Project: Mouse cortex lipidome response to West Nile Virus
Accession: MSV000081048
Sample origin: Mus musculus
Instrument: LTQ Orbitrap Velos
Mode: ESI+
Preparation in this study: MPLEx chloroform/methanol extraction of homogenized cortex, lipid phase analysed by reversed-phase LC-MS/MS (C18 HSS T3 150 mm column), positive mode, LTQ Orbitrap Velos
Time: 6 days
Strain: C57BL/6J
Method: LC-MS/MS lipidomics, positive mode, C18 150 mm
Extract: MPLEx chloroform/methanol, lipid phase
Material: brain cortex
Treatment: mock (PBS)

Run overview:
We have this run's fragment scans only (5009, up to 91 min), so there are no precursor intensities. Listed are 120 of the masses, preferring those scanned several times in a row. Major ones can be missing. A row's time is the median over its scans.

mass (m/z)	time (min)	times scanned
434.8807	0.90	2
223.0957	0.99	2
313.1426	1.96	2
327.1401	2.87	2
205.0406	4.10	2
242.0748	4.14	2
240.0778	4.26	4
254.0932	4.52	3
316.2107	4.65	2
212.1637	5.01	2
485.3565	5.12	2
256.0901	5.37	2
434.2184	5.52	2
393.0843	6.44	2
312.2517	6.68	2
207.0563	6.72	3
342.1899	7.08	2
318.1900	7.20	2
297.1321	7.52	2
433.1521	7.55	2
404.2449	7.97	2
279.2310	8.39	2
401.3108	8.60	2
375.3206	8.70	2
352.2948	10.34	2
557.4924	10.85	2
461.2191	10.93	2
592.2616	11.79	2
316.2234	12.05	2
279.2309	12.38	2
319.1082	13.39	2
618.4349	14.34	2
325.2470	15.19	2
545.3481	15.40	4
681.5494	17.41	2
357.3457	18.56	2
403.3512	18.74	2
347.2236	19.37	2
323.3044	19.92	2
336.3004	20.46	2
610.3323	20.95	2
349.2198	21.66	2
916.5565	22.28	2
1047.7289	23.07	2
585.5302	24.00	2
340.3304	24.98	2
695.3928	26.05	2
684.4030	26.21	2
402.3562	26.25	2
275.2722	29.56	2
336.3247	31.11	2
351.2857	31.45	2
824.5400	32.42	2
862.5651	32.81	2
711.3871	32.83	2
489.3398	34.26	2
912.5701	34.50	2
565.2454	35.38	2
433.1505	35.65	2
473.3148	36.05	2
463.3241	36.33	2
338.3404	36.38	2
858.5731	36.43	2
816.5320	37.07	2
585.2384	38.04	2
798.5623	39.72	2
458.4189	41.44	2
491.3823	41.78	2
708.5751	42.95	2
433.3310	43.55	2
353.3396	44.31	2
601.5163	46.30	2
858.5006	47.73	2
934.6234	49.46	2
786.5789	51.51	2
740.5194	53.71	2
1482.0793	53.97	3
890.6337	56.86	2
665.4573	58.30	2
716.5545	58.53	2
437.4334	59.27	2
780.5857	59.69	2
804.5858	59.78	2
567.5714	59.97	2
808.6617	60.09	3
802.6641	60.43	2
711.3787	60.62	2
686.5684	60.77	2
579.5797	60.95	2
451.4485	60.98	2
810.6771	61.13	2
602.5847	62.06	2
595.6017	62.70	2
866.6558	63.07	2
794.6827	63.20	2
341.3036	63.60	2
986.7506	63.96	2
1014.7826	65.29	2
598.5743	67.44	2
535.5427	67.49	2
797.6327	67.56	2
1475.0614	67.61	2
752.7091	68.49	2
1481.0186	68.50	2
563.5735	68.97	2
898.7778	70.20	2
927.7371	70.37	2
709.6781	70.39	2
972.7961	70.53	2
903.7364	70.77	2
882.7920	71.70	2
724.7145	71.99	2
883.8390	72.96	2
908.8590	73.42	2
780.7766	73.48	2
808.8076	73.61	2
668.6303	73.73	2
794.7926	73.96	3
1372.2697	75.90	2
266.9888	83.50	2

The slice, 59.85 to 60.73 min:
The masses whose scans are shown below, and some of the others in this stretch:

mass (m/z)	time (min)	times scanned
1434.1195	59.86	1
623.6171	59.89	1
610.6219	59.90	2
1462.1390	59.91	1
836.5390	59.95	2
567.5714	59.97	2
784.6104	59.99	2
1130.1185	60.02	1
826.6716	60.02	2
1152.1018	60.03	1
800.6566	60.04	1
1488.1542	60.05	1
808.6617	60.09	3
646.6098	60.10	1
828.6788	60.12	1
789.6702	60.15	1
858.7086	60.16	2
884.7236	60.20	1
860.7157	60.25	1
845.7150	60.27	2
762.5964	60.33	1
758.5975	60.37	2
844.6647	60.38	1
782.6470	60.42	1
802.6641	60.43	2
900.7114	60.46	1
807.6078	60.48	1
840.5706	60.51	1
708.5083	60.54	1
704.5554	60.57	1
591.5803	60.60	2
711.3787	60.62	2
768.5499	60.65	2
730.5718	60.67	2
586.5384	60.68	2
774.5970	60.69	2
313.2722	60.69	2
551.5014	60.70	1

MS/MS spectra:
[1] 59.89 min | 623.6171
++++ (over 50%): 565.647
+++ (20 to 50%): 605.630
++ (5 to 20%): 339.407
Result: Likely inorganic or metal-containing ion. This scan alone may not settle the call. (p = 0.78)

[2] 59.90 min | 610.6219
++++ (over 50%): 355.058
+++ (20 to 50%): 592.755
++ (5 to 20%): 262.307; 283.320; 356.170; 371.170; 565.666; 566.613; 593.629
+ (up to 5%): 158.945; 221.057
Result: Likely siloxane background ion. This scan alone may not settle the call. (p = 0.93)

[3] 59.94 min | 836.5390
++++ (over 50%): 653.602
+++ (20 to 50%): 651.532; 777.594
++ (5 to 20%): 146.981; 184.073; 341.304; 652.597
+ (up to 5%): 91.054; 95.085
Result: The ion is C46H79NO10P+. Much of the strong signal is not assigned to this ion.

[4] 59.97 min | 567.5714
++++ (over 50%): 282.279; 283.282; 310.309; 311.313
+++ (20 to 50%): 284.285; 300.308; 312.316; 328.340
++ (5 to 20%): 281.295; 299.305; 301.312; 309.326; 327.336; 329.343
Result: The ion is C36H73N2O2+. What was isolated is the M+2 isotope of that ion.

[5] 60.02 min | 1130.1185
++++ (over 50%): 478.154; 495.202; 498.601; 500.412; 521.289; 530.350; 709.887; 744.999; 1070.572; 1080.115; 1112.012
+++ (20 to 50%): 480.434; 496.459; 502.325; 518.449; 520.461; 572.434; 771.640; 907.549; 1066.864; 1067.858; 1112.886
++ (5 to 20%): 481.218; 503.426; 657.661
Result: Best ion formula, uncertain: C72H145N4O4+. Another ion of the same compound would help confirm this.

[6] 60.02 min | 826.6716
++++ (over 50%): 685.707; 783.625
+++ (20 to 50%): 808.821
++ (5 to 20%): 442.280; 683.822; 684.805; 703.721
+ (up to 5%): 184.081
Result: Best ion formula, uncertain: C48H92NO9+. Another ion of the same compound would help confirm this.

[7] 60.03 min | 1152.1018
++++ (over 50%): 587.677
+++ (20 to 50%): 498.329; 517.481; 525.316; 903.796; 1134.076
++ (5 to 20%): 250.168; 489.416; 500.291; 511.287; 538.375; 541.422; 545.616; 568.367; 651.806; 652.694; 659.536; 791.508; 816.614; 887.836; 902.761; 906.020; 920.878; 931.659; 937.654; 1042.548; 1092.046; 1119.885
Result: The ion is C72H144N4NaO4+. Another ion of the same compound would help confirm this. Much of the strong signal is not assigned to this ion.

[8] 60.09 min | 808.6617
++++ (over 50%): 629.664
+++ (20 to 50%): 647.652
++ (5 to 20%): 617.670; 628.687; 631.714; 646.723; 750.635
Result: The ion is C48H90NO8+. This scan alone may not settle the call.

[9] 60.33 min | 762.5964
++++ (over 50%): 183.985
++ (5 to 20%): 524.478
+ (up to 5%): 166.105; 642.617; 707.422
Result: Best ion formula, uncertain: C42H85NO8P+. This scan alone may not settle the call. Much of the strong signal is not assigned to this ion.

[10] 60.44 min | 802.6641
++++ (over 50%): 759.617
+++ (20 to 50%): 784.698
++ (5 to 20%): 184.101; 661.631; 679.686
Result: Best ion formula, uncertain: C46H93NO7P+. This scan alone may not settle the call.

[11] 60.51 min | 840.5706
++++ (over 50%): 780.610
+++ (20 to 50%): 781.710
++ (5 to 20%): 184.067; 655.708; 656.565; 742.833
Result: Best ion formula, uncertain: C46H83NO10P+. Much of the strong signal is not assigned to this ion.

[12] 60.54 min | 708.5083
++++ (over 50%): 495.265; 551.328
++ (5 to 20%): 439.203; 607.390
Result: Tentative formulas, best first: C44H71NO4P+, score 0.17. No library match.

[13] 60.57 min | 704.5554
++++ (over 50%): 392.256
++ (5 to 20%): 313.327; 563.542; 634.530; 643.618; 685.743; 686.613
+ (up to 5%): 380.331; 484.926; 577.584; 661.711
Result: Best ion formula, uncertain: C39H79NO7P+. (p = 0.74).
Fragment ions:
  392.256 C19H39NO5P+
  380.331 C27H42N+

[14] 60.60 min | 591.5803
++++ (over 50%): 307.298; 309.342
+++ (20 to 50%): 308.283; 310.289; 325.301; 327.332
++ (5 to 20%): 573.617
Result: Best ion formula, uncertain: C38H75N2O2+. This scan alone may not settle the call.

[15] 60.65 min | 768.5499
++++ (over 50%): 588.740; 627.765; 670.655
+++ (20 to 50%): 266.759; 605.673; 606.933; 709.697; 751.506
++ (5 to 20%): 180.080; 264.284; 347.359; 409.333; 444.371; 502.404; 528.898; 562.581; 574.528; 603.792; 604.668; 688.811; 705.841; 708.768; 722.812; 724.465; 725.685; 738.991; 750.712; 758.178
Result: Best ion formula, uncertain: C43H79NO8P+. Much of the strong signal is not assigned to this ion.

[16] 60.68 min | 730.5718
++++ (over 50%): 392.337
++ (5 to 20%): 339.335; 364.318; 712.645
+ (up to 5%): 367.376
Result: The ion is C41H81NO7P+. This scan alone may not settle the call.

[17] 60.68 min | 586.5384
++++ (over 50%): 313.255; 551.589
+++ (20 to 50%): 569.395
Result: The ion is C35H72NO5+. This scan alone may not settle the call. Much of the strong signal is not assigned to this ion.

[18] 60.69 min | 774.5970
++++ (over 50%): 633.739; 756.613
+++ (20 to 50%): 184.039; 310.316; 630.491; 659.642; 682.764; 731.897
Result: Best ion formula, uncertain: C43H85NO8P+.

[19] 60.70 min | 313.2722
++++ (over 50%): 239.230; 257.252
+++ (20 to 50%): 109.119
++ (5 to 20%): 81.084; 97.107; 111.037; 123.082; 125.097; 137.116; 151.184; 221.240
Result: Best ion formula, uncertain: C19H37O3+. This scan alone may not settle the call. Much of the strong signal is not assigned to this ion.

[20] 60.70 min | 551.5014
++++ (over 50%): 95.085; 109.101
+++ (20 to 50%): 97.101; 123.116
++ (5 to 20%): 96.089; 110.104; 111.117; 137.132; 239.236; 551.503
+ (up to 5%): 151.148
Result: The ion is C35H67O4+. (p = 1.00).
Fragment ions:
  551.503 precursor
  239.236 C16H31O+
  151.148 C11H19+
  137.132 C10H17+
  123.116 C9H15+
  111.117 C8H15+
  109.101 C8H13+
  97.101 C7H13+
  95.085 C7H11+

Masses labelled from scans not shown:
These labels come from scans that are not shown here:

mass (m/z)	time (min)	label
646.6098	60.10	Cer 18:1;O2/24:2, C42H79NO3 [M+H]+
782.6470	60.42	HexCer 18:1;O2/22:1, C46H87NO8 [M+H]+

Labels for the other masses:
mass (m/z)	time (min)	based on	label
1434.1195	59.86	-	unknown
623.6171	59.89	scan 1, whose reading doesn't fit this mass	unknown
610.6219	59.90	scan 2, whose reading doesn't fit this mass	unknown
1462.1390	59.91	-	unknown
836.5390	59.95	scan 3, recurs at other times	probably C46H79NO10P+ (the spectrum may be mixed) (perhaps background, or a peak's tail)
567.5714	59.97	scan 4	perhaps an isotope peak of C36H73N2O2+
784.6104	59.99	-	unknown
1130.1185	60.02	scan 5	tentatively C72H145N4O4+
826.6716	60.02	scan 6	tentatively C48H92NO9+
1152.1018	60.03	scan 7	probably C72H144N4NaO4+ (the spectrum may be mixed)
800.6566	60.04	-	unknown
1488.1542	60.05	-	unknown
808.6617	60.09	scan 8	probably C48H90NO8+
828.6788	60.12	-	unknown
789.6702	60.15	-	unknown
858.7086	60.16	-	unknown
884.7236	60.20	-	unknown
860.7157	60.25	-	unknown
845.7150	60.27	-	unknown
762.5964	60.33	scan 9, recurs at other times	tentatively C42H85NO8P+ (the spectrum may be mixed) (perhaps background, or a peak's tail)
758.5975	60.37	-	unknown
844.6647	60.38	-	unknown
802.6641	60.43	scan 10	tentatively C46H93NO7P+
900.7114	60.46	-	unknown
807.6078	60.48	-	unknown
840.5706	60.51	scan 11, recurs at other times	tentatively C46H83NO10P+ (the spectrum may be mixed) (perhaps background, or a peak's tail)
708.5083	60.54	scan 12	unknown
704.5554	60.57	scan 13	tentatively C39H79NO7P+
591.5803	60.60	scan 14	tentatively C38H75N2O2+
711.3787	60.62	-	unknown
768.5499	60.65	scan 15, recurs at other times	tentatively C43H79NO8P+ (the spectrum may be mixed) (perhaps background, or a peak's tail)
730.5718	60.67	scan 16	probably C41H81NO7P+
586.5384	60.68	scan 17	probably C35H72NO5+ (the spectrum may be mixed)
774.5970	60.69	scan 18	tentatively C43H85NO8P+
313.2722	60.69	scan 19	tentatively C19H37O3+ (the spectrum may be mixed)
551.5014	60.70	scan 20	C35H67O4+